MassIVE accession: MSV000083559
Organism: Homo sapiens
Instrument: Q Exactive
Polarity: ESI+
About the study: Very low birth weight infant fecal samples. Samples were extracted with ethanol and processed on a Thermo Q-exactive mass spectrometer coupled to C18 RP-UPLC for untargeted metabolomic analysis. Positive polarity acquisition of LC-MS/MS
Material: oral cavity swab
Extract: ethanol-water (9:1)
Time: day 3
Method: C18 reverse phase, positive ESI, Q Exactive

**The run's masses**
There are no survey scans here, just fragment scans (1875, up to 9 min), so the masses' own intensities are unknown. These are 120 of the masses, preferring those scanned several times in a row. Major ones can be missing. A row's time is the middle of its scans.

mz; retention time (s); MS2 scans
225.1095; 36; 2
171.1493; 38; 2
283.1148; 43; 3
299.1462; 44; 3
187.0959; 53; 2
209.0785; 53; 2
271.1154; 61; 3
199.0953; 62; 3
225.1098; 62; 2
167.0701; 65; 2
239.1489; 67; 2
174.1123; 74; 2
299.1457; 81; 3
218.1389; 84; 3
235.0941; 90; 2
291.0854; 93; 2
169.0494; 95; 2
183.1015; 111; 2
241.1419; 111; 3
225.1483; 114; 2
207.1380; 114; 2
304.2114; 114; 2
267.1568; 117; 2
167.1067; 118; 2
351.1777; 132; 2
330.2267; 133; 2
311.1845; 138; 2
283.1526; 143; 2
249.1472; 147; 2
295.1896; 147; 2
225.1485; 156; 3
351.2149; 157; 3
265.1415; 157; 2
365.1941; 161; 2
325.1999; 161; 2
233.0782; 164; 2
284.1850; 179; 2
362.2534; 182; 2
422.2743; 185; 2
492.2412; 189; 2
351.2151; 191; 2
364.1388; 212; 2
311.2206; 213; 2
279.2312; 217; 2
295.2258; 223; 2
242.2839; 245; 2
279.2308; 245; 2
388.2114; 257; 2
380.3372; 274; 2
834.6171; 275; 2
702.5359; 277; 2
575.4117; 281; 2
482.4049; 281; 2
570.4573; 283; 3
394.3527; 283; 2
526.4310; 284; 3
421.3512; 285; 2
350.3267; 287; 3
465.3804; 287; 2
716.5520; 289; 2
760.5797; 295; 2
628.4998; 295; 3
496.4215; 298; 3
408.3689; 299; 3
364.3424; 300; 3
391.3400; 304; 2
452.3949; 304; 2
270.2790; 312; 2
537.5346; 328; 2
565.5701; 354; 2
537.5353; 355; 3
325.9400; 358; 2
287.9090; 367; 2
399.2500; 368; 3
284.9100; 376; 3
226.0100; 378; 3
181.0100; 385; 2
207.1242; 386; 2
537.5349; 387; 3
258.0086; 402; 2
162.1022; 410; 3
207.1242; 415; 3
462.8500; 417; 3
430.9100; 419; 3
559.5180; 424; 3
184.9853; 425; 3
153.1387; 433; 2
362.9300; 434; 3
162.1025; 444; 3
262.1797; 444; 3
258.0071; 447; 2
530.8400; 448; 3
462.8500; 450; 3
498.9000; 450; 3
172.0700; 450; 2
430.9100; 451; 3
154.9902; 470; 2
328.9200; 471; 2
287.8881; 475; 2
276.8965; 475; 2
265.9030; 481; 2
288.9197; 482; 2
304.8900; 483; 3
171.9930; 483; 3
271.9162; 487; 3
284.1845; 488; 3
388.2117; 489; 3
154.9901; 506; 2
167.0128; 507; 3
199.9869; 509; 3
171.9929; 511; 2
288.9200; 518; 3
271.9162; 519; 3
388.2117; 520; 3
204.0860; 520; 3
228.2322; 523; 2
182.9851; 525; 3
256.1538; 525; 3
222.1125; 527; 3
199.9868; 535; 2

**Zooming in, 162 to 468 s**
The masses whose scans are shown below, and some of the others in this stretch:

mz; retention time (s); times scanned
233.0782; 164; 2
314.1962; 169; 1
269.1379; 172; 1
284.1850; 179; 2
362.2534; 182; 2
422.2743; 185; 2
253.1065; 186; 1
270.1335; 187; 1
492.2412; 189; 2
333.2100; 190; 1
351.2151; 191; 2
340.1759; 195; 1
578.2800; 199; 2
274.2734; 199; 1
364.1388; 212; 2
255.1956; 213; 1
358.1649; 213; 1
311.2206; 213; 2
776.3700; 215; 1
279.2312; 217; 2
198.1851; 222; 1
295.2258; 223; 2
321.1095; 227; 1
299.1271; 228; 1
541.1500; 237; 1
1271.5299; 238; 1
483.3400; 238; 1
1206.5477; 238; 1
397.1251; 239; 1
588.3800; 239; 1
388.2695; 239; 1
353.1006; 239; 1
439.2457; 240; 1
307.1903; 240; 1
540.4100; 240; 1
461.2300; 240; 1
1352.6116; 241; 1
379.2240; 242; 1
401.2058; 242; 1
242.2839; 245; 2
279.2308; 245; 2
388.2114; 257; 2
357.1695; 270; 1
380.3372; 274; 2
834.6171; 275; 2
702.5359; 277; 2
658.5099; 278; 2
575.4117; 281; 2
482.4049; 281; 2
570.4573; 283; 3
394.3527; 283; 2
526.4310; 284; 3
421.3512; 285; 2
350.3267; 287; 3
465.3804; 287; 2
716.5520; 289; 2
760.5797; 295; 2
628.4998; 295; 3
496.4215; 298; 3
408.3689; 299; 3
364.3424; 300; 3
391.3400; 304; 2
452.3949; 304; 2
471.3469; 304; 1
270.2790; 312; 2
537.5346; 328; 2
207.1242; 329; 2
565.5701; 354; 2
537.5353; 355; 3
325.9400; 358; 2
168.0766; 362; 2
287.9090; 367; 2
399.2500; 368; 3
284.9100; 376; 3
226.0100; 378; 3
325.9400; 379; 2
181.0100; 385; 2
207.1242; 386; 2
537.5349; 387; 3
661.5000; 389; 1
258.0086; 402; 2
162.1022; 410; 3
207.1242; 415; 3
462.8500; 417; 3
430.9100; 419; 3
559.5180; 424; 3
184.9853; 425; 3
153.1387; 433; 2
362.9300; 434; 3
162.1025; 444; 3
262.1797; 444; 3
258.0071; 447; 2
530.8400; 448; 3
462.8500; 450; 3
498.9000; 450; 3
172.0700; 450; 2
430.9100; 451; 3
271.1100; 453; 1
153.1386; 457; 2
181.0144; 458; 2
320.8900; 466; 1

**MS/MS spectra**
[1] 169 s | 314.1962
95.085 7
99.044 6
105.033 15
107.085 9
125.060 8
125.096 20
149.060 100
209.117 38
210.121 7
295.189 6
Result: The ion is C16H28NO5+. Another ion of the same compound would help confirm this. Estimated probability 0.93.

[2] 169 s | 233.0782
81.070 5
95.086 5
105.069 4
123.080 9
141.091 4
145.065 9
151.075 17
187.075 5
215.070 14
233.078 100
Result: Fragment formulas: 151.075 C9H11O2+, 145.065 C10H9O+. Likely formula C11H14O4 ([M+Na]+, ion C11H14NaO4+). Estimated probability 0.90.
Structure candidates for C11H14O4 [M+Na]+, most likely first: COc1ccc(CCC(=O)O)cc1OC, p=13% | other, p=87%

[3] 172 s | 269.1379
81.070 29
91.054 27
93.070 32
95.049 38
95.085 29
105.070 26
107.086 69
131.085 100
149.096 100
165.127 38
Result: Fragment formulas: 165.127 C11H17O+, 149.096 C10H13O+, 131.085 C10H11+, 107.086 C8H11+, 95.049 C6H7O+, 93.070 C7H9+. Likely formula C14H20O5 ([M+H]+, ion C14H21O5+). Estimated probability 0.93.

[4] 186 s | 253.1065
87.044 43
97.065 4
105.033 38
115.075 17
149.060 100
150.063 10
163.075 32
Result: Assigned product ions: 149.060 C9H9O2+, 87.044 C4H7O2+. Likely formula C13H16O5 ([M+H]+, ion C13H17O5+). Estimated probability 0.97. Class: Benzene and substituted derivatives.

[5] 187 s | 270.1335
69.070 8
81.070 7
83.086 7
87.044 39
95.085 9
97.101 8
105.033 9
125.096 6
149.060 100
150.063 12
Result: Comes out with scan 4, and together they fit one molecule, C13H16O5, as [M+H]+ there and [M+NH4]+ here. That would make the ion C13H20NO5+.
Structure candidates for C13H16O5 [M+NH4]+, most likely first: 2-(2-acetyloxyethoxy)ethyl benzoate, CC(=O)OCCOCCOC(=O)c1ccccc1 (in silico), p=15% | 2-hydroxyethyl 2-(2-phenyl-1,3-dioxolan-2-yl)acetate, O=C(CC1(c2ccccc2)OCCO1)OCCO, p=9% | other, p=76%

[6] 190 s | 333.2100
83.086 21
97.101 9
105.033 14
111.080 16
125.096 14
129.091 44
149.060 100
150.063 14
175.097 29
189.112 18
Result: Candidate ion formulas, none certain: C17H33O4S+, score 0.10. By mass alone: 129.091 C7H13O2+, 125.096 C8H13O+, 111.080 C7H11O+, 97.101 C7H13+, 83.086 C6H11+.

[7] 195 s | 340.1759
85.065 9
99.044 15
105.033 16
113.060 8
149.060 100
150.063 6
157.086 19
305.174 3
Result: Peaks explained: 157.086 C8H13O3+, 149.060 C9H9O2+. Likely formula C17H22O6 ([M+NH4]+, ion C17H26NO6+). Estimated probability 0.92. Class: Benzene and substituted derivatives.
Structure candidates for C17H22O6 [M+NH4]+, most likely first: CC(=O)CCCC(=O)OCCOCCOC(=O)c1ccccc1 (in silico), p=16% | other, p=84%

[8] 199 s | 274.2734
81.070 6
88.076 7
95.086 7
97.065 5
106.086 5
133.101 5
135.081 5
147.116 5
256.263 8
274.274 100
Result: Peaks explained: 256.263 C16H34NO+, 95.086 C7H11+. Best ion formula, uncertain: C16H36NO2+. Estimated probability 0.87.

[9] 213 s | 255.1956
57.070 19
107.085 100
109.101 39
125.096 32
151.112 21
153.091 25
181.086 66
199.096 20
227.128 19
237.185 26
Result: Assigned ions: 109.101 C8H13+, 107.085 C8H11+. Likely formula C15H26O3 ([M+H]+, ion C15H27O3+). Estimated probability 0.94.

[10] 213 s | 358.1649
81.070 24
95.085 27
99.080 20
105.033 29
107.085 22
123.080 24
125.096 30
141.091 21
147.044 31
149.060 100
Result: Best ion formula, uncertain: C20H24NO5+. Estimated probability 0.56.

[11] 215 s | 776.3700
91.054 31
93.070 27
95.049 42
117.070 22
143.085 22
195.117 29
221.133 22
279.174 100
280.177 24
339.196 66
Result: Likely formula C36H54O17 ([M+NH4]+, ion C36H58NO17+). Estimated probability 0.85.

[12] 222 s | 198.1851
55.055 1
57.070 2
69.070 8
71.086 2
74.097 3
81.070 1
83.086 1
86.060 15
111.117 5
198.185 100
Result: Fragment formulas: 111.117 C8H15+, 86.060 C4H8NO+, 69.070 C5H9+. Likely formula C12H23NO ([M+H]+, ion C12H24NO+). Estimated probability 0.87.

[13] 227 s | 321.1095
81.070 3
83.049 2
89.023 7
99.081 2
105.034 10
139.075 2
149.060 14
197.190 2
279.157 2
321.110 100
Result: Likely formula C18H18O4 ([M+Na]+, ion C18H18NaO4+). Another ion of the same compound would help confirm this. Estimated probability 0.91.

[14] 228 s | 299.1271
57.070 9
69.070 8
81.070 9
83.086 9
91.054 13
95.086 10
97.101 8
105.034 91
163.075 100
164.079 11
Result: Appears at about the same time as scan 13, and together they fit one molecule, C18H18O4, as [M+Na]+ there and [M+H]+ here. The ion is then C18H19O4+.

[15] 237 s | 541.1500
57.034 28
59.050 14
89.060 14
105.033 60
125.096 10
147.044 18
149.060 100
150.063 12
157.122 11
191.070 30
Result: Candidate ion formulas, none certain: C19H29N2O16+, score 0.48. By mass alone: 157.122 C9H17O2+, 125.096 C8H13O+, 89.060 C4H9O2+, 59.050 C3H7O+, 57.034 C3H5O+.

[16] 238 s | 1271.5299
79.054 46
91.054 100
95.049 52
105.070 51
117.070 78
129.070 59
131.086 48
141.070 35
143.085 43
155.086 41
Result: By mass alone: 129.070 C10H9+, 117.070 C9H9+, 105.070 C8H9+, 95.049 C6H7O+, 91.054 C7H7+.

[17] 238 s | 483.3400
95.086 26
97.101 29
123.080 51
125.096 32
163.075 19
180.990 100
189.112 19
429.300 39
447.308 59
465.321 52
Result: By mass alone: 125.096 C8H13O+, 123.080 C8H11O+, 97.101 C7H13+, 95.086 C7H11+.

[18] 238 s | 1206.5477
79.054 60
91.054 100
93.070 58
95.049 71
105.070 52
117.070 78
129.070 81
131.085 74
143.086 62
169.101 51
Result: By mass alone: 131.085 C10H11+, 129.070 C10H9+, 117.070 C9H9+, 95.049 C6H7O+, 91.054 C7H7+.

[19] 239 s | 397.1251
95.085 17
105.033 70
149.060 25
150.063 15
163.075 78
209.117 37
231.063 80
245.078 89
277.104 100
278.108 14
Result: Best ion formula, uncertain: C20H22NaO7+. This scan alone may not settle the call. Estimated probability 0.71.

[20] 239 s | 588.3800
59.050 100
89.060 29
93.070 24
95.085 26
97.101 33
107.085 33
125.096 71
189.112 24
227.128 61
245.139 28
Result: Candidate ion formulas, none certain: C34H55NO5P+, score 0.22. By mass alone: 125.096 C8H13O+, 107.085 C8H11+, 97.101 C7H13+, 89.060 C4H9O2+, 59.050 C3H7O+.

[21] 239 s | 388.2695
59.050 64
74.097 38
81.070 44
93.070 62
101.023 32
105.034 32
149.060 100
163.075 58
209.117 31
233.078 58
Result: Fragment formulas: 163.075 C10H11O2+, 149.060 C9H9O2+, 93.070 C7H9+, 59.050 C3H7O+. Best ion formula, uncertain: C20H38NO6+. Estimated probability 0.65.

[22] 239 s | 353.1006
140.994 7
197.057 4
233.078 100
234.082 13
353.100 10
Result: Best ion formula, uncertain: C18H18NaO6+. Estimated probability 0.65.

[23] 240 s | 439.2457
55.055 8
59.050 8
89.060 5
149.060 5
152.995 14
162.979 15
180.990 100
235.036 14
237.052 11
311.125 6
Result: Assigned product ions: 180.990 C4H6O6P+, 162.979 C4H4O5P+, 152.995 C3H6O5P+. Likely formula C20H39O8P ([M+H]+, ion C20H40O8P+). Estimated probability 0.78.
Structure candidates for C20H39O8P [M+H]+, most likely first: CCCCOC(=O)C(CC(=O)OCCCCO)P(=O)(OCCCC)OCCCC (in silico), p=12% | CCCCOC(=O)C(CC(=O)OCC(O)CC)P(=O)(OCCCC)OCCCC (in silico), p=3% | other, p=85%

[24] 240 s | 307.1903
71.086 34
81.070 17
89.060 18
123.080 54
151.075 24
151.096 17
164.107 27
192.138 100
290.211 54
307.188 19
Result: The ion is C18H27O4+. This scan alone may not settle the call. Estimated probability 0.97.

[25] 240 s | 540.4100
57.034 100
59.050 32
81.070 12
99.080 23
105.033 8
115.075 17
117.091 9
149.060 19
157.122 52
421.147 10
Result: Likely formula C27H54O9 ([M+NH4]+, ion C27H58NO9+). Estimated probability 0.83. Class: Organooxygen compounds. This scan alone may not settle the call.
Structure candidates for C27H54O9 [M+NH4]+, most likely first: C=CCOCC(C)OCC(C)OCC(C)OCC(C)OCC(C)OCC(C)OCC(C)OCC(C)O (in silico), p=16% | other, p=84%

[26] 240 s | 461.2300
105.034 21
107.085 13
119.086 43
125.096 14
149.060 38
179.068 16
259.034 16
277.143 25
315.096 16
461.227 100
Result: By mass alone: 125.096 C8H13O+, 119.086 C9H11+, 107.085 C8H11+.

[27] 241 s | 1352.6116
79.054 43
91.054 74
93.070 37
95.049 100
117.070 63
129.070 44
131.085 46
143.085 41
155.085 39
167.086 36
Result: By mass alone: 131.085 C10H11+, 129.070 C10H9+, 117.070 C9H9+, 95.049 C6H7O+, 91.054 C7H7+.

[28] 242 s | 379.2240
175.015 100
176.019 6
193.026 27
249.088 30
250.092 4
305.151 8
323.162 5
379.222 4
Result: Candidate ion formulas, none certain: C18H36O6P+, score 0.50.

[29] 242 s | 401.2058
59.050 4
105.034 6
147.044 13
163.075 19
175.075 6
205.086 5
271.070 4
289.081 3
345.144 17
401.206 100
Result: Candidate ion formulas, none certain: C22H29N2O5+, score 0.19. Losses from the precursor: C4H8 to 345.144. By mass alone: 59.050 C3H7O+.

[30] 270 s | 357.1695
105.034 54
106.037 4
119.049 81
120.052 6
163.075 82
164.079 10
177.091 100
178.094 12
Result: Fragment formulas: 177.091 C11H13O2+, 163.075 C10H11O2+. Likely formula C21H24O5 ([M+H]+, ion C21H25O5+). Estimated probability 0.99. Class: Benzene and substituted derivatives.

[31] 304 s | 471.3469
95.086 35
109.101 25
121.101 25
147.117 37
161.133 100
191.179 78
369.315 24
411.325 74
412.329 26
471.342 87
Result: Peaks explained: 411.325 C28H43O2+, 191.179 C14H23+, 161.133 C12H17+, 147.117 C11H15+, 121.101 C9H13+, 95.086 C7H11+. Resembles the [M+H]+ spectrum of Ursolic acid 3-acetate (CC(=O)OC1CCC2(C)C(CCC3(C)C2CC=C2C4C(C)C(C)CCC4(C(=O)O)CCC23C)C1(C)C, m/z 499.3782); the precursor differs by -C2H4. 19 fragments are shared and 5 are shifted. So [M+H]+ of C30H46O4. The link is tentative.

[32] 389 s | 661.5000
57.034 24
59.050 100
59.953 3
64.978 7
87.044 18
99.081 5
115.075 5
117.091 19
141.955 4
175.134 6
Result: By mass alone: 117.091 C6H13O2+, 99.081 C6H11O+, 87.044 C4H7O2+, 59.050 C3H7O+, 57.034 C3H5O+.

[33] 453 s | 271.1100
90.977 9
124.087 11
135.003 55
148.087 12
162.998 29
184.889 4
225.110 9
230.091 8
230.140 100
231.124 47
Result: Unknown.

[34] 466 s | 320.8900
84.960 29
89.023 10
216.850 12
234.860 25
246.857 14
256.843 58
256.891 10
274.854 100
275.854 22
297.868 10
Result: Likely inorganic or metal-containing ion. Estimated probability 0.80.

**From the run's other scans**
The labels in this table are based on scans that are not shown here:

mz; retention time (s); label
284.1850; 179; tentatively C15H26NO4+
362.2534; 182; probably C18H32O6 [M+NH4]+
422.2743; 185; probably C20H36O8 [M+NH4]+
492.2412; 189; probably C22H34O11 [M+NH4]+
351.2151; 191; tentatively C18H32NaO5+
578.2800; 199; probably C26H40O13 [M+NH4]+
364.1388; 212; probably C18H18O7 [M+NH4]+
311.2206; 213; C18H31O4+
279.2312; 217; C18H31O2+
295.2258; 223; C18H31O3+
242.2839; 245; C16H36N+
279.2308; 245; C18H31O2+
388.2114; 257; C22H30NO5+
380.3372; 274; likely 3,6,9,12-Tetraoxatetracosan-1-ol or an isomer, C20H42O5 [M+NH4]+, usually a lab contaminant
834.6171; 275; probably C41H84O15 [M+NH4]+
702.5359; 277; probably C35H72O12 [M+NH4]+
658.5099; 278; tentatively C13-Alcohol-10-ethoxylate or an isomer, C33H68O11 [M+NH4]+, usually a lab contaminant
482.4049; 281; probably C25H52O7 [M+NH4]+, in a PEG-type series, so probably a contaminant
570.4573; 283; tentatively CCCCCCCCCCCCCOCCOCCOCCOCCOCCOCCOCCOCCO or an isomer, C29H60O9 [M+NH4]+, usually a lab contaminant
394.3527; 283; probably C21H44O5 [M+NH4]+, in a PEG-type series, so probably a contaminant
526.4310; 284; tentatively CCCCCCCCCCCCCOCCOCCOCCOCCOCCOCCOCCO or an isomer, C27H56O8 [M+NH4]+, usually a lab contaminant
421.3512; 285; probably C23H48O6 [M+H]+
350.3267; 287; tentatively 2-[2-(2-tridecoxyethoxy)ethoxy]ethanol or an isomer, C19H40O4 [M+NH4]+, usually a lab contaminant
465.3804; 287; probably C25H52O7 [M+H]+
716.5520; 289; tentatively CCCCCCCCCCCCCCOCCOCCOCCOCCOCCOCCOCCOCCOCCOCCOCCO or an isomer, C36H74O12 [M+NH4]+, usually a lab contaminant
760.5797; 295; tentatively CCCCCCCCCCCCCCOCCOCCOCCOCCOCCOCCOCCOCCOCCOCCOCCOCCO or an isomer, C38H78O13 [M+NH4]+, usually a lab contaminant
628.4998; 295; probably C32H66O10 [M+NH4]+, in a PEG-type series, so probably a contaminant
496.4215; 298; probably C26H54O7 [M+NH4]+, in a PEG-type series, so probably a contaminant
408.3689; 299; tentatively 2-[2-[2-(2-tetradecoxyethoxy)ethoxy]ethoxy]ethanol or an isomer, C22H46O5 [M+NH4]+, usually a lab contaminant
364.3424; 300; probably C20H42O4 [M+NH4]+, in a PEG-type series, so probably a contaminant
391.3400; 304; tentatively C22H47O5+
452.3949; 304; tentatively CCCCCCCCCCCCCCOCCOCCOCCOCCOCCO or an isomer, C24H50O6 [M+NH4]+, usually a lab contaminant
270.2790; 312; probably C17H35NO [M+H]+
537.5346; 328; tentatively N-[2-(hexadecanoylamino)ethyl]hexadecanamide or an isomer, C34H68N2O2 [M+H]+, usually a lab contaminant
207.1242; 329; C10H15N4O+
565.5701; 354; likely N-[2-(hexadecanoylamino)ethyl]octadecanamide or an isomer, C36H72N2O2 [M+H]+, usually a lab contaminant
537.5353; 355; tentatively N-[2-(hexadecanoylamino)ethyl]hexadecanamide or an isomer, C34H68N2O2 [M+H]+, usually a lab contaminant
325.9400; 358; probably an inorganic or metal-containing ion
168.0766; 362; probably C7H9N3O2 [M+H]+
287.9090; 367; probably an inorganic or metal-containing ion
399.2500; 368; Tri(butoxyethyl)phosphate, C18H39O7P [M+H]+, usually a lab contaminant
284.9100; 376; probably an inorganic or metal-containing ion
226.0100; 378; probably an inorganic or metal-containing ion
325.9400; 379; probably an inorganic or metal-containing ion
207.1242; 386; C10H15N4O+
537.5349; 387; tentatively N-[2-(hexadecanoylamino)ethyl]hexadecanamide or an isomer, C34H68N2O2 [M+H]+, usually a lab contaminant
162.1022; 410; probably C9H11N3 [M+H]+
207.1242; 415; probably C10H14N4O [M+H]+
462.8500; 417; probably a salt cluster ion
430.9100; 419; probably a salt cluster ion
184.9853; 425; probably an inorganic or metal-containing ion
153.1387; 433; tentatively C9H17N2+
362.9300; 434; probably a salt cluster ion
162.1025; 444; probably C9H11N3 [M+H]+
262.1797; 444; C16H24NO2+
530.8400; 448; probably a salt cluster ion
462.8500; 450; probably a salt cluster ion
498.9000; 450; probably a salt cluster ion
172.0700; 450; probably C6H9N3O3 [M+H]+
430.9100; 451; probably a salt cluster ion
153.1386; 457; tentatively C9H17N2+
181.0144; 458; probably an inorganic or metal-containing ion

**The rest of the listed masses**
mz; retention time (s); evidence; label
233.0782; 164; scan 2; probably C11H14O4 [M+Na]+
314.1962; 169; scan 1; probably C16H28NO5+
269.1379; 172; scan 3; probably C14H20O5 [M+H]+
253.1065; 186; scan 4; probably C13H16O5 [M+H]+
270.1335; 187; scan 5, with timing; probably [M+NH4]+ of the molecule that gives 253.1065 (C13H16O5)
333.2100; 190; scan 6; unknown
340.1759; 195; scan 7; probably C17H22O6 [M+NH4]+
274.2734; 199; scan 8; tentatively C16H36NO2+
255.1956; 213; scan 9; probably C15H26O3 [M+H]+
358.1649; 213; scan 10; tentatively C20H24NO5+
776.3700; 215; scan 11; probably C36H54O17 [M+NH4]+
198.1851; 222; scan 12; probably C12H23NO [M+H]+
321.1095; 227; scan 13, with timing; probably [M+Na]+ of the molecule that gives 299.1271 (C18H18O4)
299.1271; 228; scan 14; probably C18H18O4 [M+H]+
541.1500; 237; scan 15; unknown
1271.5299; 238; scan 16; unknown
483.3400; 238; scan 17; unknown
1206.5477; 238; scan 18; unknown
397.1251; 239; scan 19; tentatively C20H22NaO7+
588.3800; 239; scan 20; unknown
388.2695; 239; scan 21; tentatively C20H38NO6+
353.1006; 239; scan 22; tentatively C18H18NaO6+
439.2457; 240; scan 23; probably C20H39O8P [M+H]+
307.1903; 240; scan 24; probably C18H27O4+
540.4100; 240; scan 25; probably C27H54O9 [M+NH4]+
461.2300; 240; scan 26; unknown
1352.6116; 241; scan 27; unknown
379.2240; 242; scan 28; unknown
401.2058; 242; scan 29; unknown
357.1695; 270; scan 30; probably C21H24O5 [M+H]+
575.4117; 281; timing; probably [M+Na]+ of the molecule that gives 570.4573 (tentatively CCCCCCCCCCCCCOCCOCCOCCOCCOCCOCCOCCOCCO or an isomer), usually a lab contaminant
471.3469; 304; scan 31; probably C30H46O4 [M+H]+
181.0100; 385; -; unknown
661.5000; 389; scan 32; unknown
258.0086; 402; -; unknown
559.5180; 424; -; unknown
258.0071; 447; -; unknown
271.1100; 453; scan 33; unknown
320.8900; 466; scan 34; probably an inorganic or metal-containing ion

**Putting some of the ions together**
- At 186 s, 2 masses probably come from one molecule, C13H16O5: 253.1065 [M+H]+ and 270.1335 [M+NH4]+.
- At 228 s, 2 masses probably come from one molecule, C18H18O4: 299.1271 [M+H]+ and 321.1095 [M+Na]+.
- At 283 s, 2 masses probably come from one molecule, tentatively CCCCCCCCCCCCCOCCOCCOCCOCCOCCOCCOCCOCCO or an isomer (C29H60O9), usually a lab contaminant: 570.4573 [M+NH4]+ and 575.4117 [M+Na]+.